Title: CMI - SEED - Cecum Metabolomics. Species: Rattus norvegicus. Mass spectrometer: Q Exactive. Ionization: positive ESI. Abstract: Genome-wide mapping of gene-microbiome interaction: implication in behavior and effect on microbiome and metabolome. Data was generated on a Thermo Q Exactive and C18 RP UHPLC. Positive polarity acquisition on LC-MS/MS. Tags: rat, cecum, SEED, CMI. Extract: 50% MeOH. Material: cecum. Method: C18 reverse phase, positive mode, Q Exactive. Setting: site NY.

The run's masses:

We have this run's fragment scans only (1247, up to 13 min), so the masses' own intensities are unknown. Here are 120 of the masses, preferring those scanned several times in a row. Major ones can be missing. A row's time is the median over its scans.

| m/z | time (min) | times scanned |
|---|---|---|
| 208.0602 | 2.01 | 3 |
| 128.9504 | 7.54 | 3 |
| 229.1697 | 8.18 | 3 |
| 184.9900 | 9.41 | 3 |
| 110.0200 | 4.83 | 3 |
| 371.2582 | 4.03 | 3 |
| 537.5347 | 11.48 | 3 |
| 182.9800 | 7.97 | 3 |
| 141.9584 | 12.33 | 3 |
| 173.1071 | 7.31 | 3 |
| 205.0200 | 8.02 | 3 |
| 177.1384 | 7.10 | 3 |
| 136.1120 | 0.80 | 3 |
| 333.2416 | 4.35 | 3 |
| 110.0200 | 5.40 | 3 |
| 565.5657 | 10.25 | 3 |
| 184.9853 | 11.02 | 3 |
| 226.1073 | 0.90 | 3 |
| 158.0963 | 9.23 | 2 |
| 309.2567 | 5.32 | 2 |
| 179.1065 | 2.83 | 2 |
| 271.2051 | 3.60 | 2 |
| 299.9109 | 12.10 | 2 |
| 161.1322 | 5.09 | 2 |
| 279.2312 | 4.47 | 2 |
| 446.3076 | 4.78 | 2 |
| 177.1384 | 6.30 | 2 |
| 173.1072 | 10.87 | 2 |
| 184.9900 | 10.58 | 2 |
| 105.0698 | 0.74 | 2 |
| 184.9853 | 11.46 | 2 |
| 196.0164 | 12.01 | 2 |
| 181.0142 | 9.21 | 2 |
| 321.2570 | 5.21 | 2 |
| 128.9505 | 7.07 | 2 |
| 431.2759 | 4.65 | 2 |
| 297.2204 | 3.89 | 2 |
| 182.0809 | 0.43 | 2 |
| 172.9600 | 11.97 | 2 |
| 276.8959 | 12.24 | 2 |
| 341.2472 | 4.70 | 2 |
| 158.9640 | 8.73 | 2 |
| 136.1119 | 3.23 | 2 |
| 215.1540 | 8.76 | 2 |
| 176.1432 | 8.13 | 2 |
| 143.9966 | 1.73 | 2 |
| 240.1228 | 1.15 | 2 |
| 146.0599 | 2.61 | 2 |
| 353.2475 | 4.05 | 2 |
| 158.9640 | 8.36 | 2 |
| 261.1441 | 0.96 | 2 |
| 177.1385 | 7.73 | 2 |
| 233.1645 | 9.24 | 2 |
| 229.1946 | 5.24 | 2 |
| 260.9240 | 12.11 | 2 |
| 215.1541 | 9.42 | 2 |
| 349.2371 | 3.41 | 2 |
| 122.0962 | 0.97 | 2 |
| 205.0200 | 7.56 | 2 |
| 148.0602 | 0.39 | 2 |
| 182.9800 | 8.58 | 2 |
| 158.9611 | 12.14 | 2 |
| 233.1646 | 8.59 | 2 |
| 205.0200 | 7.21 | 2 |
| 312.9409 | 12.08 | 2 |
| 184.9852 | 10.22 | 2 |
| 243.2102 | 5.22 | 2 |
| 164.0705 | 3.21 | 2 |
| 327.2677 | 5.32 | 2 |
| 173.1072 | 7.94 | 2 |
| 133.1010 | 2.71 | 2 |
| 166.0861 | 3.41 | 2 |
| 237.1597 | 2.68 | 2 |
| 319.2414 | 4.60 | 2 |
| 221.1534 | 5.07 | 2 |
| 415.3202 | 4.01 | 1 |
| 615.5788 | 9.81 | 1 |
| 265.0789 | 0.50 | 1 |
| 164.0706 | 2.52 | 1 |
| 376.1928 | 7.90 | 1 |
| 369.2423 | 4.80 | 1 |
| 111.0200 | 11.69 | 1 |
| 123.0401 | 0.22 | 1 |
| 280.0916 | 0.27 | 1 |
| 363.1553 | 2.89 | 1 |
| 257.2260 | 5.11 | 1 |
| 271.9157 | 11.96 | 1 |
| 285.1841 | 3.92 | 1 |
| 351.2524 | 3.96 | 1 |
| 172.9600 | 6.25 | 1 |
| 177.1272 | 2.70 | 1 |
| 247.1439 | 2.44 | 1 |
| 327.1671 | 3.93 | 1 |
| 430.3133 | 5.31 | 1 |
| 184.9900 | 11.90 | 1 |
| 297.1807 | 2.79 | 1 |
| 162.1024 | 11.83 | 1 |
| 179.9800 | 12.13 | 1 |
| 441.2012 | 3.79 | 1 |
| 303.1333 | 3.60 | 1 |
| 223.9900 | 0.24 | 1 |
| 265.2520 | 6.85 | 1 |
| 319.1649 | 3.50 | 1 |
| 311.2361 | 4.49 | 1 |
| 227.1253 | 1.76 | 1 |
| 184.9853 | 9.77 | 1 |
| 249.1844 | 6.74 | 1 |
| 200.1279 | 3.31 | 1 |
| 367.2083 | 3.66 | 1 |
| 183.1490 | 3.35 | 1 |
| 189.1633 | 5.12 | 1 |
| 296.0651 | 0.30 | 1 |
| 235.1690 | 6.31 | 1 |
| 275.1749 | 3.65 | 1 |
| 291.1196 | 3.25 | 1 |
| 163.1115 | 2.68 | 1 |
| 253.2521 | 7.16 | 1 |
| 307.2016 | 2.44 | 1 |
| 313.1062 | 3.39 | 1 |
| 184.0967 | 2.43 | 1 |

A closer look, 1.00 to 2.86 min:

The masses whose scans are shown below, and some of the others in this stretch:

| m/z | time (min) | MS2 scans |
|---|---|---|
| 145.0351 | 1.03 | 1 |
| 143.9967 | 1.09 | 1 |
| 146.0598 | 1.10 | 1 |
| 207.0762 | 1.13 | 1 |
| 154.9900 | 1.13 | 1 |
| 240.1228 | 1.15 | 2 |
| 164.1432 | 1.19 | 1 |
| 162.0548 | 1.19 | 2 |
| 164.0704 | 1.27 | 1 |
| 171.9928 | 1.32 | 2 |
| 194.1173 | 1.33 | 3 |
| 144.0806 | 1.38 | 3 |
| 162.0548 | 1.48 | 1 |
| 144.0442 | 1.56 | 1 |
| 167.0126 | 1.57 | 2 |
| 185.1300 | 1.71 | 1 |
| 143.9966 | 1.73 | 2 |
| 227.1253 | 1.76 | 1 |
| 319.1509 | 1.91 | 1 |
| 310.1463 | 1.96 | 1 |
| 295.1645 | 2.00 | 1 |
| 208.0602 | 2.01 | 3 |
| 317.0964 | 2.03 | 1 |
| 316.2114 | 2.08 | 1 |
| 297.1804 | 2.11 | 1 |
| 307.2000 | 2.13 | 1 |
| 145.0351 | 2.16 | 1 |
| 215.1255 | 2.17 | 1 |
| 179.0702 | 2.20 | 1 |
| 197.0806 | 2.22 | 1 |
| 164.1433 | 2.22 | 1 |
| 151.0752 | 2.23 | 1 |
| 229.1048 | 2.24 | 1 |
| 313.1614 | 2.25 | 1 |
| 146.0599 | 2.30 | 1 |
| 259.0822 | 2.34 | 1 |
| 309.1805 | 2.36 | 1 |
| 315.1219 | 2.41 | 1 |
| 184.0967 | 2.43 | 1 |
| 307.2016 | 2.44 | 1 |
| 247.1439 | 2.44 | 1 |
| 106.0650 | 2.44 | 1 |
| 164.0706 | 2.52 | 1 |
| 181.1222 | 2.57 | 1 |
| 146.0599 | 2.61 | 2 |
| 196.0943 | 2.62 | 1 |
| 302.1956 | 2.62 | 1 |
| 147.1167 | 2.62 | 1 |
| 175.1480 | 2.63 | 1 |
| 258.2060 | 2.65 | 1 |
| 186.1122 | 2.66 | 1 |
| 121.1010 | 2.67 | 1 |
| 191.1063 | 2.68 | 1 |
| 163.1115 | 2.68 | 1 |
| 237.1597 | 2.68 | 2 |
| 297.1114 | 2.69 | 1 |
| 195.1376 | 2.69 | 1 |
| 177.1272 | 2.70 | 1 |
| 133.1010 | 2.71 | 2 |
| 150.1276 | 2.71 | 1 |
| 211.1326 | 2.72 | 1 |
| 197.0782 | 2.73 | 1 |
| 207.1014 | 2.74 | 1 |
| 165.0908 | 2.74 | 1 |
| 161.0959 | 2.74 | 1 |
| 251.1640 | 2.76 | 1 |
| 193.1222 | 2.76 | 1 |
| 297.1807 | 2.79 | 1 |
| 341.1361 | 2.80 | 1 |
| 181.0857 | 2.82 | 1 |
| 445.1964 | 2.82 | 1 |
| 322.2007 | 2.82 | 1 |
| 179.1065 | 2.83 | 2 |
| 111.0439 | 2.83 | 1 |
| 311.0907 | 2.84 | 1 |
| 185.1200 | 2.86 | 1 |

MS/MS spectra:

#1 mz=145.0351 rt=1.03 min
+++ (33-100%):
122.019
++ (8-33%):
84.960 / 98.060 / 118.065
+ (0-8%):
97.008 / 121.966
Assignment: No confident match or formula.

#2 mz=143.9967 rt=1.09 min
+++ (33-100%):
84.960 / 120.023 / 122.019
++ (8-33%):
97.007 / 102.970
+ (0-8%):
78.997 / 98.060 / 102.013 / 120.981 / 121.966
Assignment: Likely inorganic or metal-containing ion. A better scan would help confirm this. Confidence 0.78.

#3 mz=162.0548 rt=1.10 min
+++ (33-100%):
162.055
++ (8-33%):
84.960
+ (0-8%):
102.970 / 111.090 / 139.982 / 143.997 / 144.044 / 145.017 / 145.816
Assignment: Likely metal adduct ion. Confidence 0.53.

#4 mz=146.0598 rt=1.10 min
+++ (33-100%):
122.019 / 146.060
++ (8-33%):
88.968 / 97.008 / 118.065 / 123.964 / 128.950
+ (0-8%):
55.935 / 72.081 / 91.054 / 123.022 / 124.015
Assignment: Ion formula C9H8NO+; adduct and structure open. A better scan would help confirm this.

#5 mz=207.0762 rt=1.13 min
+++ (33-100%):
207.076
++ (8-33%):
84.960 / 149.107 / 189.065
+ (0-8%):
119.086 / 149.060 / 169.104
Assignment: Mass differences fit H2O to 189.065. By mass alone: 119.086 C9H11+.

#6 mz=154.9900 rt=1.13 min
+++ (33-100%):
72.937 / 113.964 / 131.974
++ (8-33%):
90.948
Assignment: Likely inorganic or metal-containing ion. Confidence 0.80.

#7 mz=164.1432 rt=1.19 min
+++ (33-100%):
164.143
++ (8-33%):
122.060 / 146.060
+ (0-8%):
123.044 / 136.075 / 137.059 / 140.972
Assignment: Ion formula probably C11H18N+. A better scan would help confirm this.

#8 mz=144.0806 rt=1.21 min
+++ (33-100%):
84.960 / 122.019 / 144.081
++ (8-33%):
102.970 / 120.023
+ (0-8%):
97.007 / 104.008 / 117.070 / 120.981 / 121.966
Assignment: Ion formula probably C10H10N+. This spectrum alone may not be enough to confirm it. Much of the strong signal is not assigned to this ion.

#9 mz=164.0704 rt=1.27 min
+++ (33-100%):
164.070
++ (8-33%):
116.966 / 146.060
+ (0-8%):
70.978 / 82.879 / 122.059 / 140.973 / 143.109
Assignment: Ion C9H10NO2+, likely [M+H]+ of C9H9NO2; structure open. Confidence 0.91.
Annotated peaks: 122.059 C7H8NO+; 146.060 C9H8NO+; 164.070 precursor
Candidates for C9H9NO2 [M+H]+, with the chance of each: 3-hydroxy-4-methylidene-3,3a-dihydro-1H-indol-2-one, C=C1C=CC=C2NC(=O)C(O)C12, p=9%; 3-(2-methyl-6-oxo-1H-pyridin-3-yl)prop-2-enal, Cc1[nH]c(=O)ccc1C=CC=O, p=7%; 1,6,7,8-tetrahydroquinoline-2,5-dione, O=C1CCCc2[nH]c(=O)ccc21, p=7%; 3-hydroxy-3-methyloxindole, CC1(O)C(=O)Nc2ccccc21, p=6%; other, p=71%

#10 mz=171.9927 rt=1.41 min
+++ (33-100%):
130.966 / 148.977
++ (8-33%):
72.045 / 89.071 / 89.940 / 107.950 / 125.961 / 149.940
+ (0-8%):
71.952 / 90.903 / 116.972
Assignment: Likely inorganic or metal-containing ion. Confidence 0.80.

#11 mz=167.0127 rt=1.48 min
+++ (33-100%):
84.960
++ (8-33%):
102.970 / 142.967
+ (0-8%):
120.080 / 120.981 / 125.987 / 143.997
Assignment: Likely inorganic or metal-containing ion. Confidence 0.80.

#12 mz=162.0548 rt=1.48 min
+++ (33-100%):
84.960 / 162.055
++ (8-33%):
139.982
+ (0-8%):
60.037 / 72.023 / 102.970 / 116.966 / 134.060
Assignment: Ion formula C9H8NO2+; adduct and structure open. A better scan would help confirm this.

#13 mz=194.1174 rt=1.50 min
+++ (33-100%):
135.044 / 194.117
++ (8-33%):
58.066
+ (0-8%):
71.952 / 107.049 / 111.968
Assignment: Tentatively (4-carboxyphenyl)methyl-trimethylazanium, C[N+](C)(C)Cc1ccc(C(=O)O)cc1 (C11H16NO2, [M]+). Confidence 0.58.
Annotated peaks: 58.066 C3H8N+; 107.049 C7H7O+; 135.044 C8H7O2+; 194.117 precursor
Candidates for C11H16NO2 [M]+, with the chance of each: (4-carboxyphenyl)methyl-trimethylazanium, C[N+](C)(C)Cc1ccc(C(=O)O)cc1, p=58%; (3-carboxyphenyl)methyl-trimethylazanium, C[N+](C)(C)Cc1cccc(C(=O)O)c1, p=6%; other, p=36%

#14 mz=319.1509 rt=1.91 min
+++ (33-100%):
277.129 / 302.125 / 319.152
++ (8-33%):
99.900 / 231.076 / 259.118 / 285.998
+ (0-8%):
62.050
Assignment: Ion formula probably C14H19N6O3+. Confidence 0.77.
Annotated peaks: 231.076 C12H11N2O3+; 259.118 C13H15N4O2+; 277.129 C13H17N4O3+; 302.125 C14H16N5O3+; 319.152 precursor

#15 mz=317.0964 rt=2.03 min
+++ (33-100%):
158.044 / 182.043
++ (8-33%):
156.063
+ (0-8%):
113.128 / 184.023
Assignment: Ion C11H14N6NaO4+, likely [M+Na]+ of C11H14N6O4; structure open. Confidence 0.83.
Annotated peaks: 156.063 C5H11NNaO3+

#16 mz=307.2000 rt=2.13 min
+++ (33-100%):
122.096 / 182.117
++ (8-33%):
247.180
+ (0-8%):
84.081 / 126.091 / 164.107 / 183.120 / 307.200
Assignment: Ion formula probably C17H27N2O3+. Confidence 0.51.
Annotated peaks: 84.081 C5H10N+; 122.096 C8H12N+; 126.091 C7H12NO+; 164.107 C10H14NO+; 182.117 C10H16NO2+; 247.180 C15H23N2O+; 307.200 precursor

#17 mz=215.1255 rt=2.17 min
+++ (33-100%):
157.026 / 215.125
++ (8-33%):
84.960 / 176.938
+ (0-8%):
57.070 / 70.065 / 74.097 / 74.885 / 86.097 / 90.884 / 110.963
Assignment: By mass alone: 86.097 C5H12N+, 74.097 C4H12N+, 70.065 C4H8N+, 57.070 C4H9+.

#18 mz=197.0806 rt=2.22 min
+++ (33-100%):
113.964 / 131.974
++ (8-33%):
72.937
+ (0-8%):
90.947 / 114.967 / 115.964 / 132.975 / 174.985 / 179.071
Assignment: Likely inorganic or metal-containing ion. A better scan would help confirm this. Confidence 0.78.

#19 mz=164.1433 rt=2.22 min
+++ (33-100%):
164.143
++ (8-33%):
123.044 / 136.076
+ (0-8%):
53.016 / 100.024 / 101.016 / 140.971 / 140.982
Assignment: Unknown.

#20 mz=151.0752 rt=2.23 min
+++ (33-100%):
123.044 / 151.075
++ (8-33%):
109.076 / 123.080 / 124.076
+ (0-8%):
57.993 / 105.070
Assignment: Ion formula C9H11O2+; adduct and structure open. Confidence 0.99.
Annotated peaks: 105.070 C8H9+; 123.044 C7H7O2+; 123.080 C8H11O+; 151.075 precursor

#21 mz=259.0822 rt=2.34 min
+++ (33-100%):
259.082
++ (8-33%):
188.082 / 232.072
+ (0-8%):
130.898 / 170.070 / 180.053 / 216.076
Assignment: Ion C12H11N4O3+, likely [M+H]+ of C12H10N4O3; structure open. Confidence 0.98. Likely class: Pteridines and derivatives.
Annotated peaks: 170.070 C10H8N3+; 188.082 C10H10N3O+; 216.076 C11H10N3O2+; 232.072 C11H10N3O3+; 259.082 precursor
Candidates for C12H10N4O3 [M+H]+, with the chance of each: 8-methoxy-7-methyl-1H-benzo[g]pteridine-2,4-dione, COc1cc2nc3[nH]c(=O)[nH]c(=O)c3nc2cc1C, p=10%; 11-hydroxylumichrome, Cc1cc2nc3[nH]c(=O)[nH]c(=O)c3nc2cc1CO, p=7%; other, p=83%

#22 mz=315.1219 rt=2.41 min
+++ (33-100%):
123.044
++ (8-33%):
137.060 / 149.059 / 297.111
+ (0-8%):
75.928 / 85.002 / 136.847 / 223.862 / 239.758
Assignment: Ion C18H19O5+, likely [M+H]+ of C18H18O5; structure open. Confidence 0.73.
Annotated peaks: 123.044 C7H7O2+; 137.060 C8H9O2+; 149.059 C9H9O2+; 297.111 C18H17O4+

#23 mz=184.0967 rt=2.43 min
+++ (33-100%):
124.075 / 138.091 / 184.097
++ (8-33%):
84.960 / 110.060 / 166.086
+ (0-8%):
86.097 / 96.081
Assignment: Ion C9H14NO3+, likely [M+H]+ of C9H13NO3; structure open. Confidence 0.91.
Annotated peaks: 110.060 C6H8NO+; 124.075 C7H10NO+; 138.091 C8H12NO+; 166.086 C9H12NO2+; 184.097 precursor
Candidates for C9H13NO3 [M+H]+, with the chance of each: CC1(C)OC(=O)C2C(=O)NCCC21, p=7%; O=C(O)CC12CCCN1C(=O)CC2 (in silico), p=4%; other, p=89%

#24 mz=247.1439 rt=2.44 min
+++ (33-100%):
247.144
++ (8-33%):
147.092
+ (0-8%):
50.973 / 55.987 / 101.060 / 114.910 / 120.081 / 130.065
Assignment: Ion formula C14H19N2O2+; adduct and structure open. Confidence 0.99.
Annotated peaks: 101.060 C5H9O2+; 120.081 C8H10N+; 130.065 C9H8N+; 147.092 C9H11N2+; 247.144 precursor

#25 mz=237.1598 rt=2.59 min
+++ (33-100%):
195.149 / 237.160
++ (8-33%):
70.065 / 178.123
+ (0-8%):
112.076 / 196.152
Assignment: Ion C13H21N2O2+, likely [M+H]+ of C13H20N2O2; structure open. Confidence 0.78.
Annotated peaks: 70.065 C4H8N+; 112.076 C6H10NO+; 178.123 C11H16NO+; 195.149 C11H19N2O+; 237.160 precursor
Candidates for C13H20N2O2 [M+H]+, with the chance of each: CC(=O)N1CCCC1c1nc(C(C)(C)C)co1 (in silico), p=8%; CC(=O)N1C=C(C2CCCN2C(C)=O)CCC1, p=4%; other, p=88%

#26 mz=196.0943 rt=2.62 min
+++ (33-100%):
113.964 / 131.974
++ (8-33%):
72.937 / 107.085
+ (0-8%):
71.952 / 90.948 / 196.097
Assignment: Likely inorganic or metal-containing ion. Confidence 0.80.

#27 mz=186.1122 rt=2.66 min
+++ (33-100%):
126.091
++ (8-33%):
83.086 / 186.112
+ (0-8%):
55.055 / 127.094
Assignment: Ion formula C9H16NO3+; adduct and structure open. Confidence 0.99.
Annotated peaks: 83.086 C6H11+; 126.091 C7H12NO+; 186.112 precursor

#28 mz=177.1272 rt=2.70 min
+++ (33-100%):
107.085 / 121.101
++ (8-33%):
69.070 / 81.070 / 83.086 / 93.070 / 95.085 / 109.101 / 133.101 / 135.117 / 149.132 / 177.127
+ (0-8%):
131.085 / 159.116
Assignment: Ion formula C12H17O+; adduct and structure open. Confidence 1.00.
Annotated peaks: 69.070 C5H9+; 81.070 C6H9+; 83.086 C6H11+; 93.070 C7H9+; 95.085 C7H11+; 107.085 C8H11+; 109.101 C8H13+; 121.101 C9H13+; 131.085 C10H11+; 133.101 C10H13+; 135.117 C10H15+; 149.132 C11H17+; 159.116 C12H15+; 177.127 precursor

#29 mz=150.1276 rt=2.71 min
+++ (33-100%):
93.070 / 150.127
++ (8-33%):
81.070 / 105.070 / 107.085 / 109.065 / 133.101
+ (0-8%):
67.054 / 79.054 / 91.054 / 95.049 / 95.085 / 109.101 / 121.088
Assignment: Ion formula C10H16N+; adduct and structure open. Confidence 0.99.
Annotated peaks: 67.054 C5H7+; 79.054 C6H7+; 81.070 C6H9+; 91.054 C7H7+; 93.070 C7H9+; 95.085 C7H11+; 105.070 C8H9+; 107.085 C8H11+; 109.101 C8H13+; 133.101 C10H13+; 150.127 precursor

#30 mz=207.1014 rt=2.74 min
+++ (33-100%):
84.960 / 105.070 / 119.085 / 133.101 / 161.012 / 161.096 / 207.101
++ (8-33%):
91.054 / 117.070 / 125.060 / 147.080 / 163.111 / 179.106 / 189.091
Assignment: Ion formula C12H15O3+; adduct and structure open. Confidence 1.00.
Annotated peaks: 91.054 C7H7+; 105.070 C8H9+; 117.070 C9H9+; 119.085 C9H11+; 125.060 C7H9O2+; 133.101 C10H13+; 147.080 C10H11O+; 161.096 C11H13O+; 163.111 C11H15O+; 179.106 C11H15O2+; 189.091 C12H13O2+; 207.101 precursor
Candidates for C12H14O3 [M+H]+, with the chance of each: 4-methyl-2-oxatricyclo[6.3.1.04,12]dodec-7-ene-3,9-dione, CC12CCC=C3C(=O)CCC(OC1=O)C32, p=8%; 3a,4,5,6,9,10-hexahydro-1H-benzo[d][1]benzofuran-2,8-dione, O=C1C=C2CCCC3OC(=O)CC23CC1, p=8%; CC12CCC(=O)C1C1(C=CC(=O)O1)CC2, p=6%; other, p=78%

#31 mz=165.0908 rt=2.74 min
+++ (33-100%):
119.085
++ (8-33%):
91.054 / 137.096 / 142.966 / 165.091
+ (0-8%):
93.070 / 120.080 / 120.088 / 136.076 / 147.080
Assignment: Ion formula C10H13O2+; adduct and structure open. Confidence 1.00.
Annotated peaks: 91.054 C7H7+; 93.070 C7H9+; 119.085 C9H11+; 137.096 C9H13O+; 147.080 C10H11O+; 165.091 precursor

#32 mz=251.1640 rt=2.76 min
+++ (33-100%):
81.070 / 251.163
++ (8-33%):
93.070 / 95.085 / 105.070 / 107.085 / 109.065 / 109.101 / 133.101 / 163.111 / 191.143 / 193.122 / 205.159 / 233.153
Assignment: Ion formula C15H23O3+; adduct and structure open. Confidence 1.00.
Annotated peaks: 81.070 C6H9+; 93.070 C7H9+; 95.085 C7H11+; 105.070 C8H9+; 107.085 C8H11+; 109.065 C7H9O+; 109.101 C8H13+; 133.101 C10H13+; 163.111 C11H15O+; 191.143 C13H19O+; 193.122 C12H17O2+; 205.159 C14H21O+; 233.153 C15H21O2+; 251.163 precursor

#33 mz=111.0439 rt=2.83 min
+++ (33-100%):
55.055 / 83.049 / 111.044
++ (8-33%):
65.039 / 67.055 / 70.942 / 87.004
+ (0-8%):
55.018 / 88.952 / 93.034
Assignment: Ion formula C6H7O2+; adduct and structure open. Confidence 1.00.
Annotated peaks: 55.018 C3H3O+; 55.055 C4H7+; 65.039 C5H5+; 67.055 C5H7+; 83.049 C5H7O+; 93.034 C6H5O+; 111.044 precursor

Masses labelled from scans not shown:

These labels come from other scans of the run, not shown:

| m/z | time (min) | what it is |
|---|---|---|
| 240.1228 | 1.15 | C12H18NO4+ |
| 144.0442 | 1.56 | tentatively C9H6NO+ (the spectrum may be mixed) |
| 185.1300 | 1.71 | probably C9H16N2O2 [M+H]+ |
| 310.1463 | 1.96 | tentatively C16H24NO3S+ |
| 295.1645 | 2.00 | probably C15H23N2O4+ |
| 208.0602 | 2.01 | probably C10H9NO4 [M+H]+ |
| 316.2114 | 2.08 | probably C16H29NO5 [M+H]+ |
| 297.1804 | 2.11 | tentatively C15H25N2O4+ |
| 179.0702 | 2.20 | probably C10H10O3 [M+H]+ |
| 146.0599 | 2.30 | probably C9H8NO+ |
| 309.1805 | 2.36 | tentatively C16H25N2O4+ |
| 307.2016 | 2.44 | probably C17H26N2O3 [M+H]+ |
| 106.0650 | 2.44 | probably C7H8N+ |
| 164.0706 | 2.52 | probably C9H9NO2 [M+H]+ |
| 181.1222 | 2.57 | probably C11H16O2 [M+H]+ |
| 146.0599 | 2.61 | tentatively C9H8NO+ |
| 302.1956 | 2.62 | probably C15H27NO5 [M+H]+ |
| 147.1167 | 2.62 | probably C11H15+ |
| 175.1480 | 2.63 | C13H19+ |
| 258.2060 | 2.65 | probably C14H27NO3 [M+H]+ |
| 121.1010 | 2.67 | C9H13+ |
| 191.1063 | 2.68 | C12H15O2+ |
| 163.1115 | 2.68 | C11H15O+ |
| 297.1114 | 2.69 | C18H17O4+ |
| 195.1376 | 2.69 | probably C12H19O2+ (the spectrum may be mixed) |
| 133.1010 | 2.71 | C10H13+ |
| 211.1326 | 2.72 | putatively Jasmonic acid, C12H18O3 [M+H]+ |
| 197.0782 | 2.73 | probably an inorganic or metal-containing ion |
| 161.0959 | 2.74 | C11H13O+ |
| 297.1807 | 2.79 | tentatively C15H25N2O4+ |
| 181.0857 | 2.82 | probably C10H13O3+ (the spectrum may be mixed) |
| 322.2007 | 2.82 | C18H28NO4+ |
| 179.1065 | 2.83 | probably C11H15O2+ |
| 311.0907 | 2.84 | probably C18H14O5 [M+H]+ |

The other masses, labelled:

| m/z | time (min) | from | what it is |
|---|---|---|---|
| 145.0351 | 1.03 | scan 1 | no label |
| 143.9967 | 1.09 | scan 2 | probably an inorganic or metal-containing ion |
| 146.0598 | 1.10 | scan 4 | probably C9H8NO+ |
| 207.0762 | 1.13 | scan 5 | no label |
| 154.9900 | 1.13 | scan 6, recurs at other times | probably an inorganic or metal-containing ion (perhaps background, or a peak's tail) |
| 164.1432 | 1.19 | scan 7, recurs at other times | tentatively C11H18N+ (perhaps background, or a peak's tail) |
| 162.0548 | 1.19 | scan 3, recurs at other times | probably a metal adduct ion (perhaps background, or a peak's tail) |
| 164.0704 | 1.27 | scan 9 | probably C9H9NO2 [M+H]+ |
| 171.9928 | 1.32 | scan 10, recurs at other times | probably an inorganic or metal-containing ion (perhaps background, or a peak's tail) |
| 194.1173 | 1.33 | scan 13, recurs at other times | tentatively (4-carboxyphenyl)methyl-trimethylazanium, C11H16NO2 [M]+, usually a lab contaminant (perhaps background, or a peak's tail) |
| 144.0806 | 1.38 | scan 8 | tentatively C10H10N+ (the spectrum may be mixed) |
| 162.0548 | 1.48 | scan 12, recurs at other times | probably C9H8NO2+ (perhaps background, or a peak's tail) |
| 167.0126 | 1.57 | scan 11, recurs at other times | probably an inorganic or metal-containing ion (perhaps background, or a peak's tail) |
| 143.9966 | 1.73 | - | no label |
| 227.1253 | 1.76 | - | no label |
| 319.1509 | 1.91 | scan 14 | tentatively C14H19N6O3+ |
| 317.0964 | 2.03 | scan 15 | probably C11H14N6O4 [M+Na]+ |
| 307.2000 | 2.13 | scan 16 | tentatively C17H27N2O3+ |
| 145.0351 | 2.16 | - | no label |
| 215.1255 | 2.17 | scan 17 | no label |
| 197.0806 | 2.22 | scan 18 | probably an inorganic or metal-containing ion |
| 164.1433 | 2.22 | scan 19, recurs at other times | no label (perhaps background, or a peak's tail) |
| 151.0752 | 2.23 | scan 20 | C9H11O2+ |
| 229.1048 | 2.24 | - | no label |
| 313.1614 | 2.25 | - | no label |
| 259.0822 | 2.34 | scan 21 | probably C12H10N4O3 [M+H]+ |
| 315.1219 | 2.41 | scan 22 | probably C18H18O5 [M+H]+ |
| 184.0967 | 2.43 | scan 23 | probably C9H13NO3 [M+H]+ |
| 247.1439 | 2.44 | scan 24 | C14H19N2O2+ |
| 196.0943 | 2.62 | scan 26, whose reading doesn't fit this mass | no label |
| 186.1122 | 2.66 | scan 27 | C9H16NO3+ |
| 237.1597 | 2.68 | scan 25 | probably C13H20N2O2 [M+H]+ |
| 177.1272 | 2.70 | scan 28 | C12H17O+ |
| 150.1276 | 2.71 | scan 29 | C10H16N+ |
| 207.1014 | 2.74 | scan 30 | C12H15O3+ |
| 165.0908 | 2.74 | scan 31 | C10H13O2+ |
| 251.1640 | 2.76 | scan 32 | C15H23O3+ |
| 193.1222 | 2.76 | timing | probably [M+H-H2O]+ of the molecule that gives 211.1326 (putatively Jasmonic acid) |
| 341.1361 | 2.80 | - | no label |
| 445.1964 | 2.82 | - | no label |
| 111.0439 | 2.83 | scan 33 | C6H7O2+ |
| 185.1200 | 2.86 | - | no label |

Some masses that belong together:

- At 2.72 min, 2 masses probably come from one molecule, putatively Jasmonic acid (C12H18O3): 211.1326 [M+H]+ and 193.1222 [M+H-H2O]+.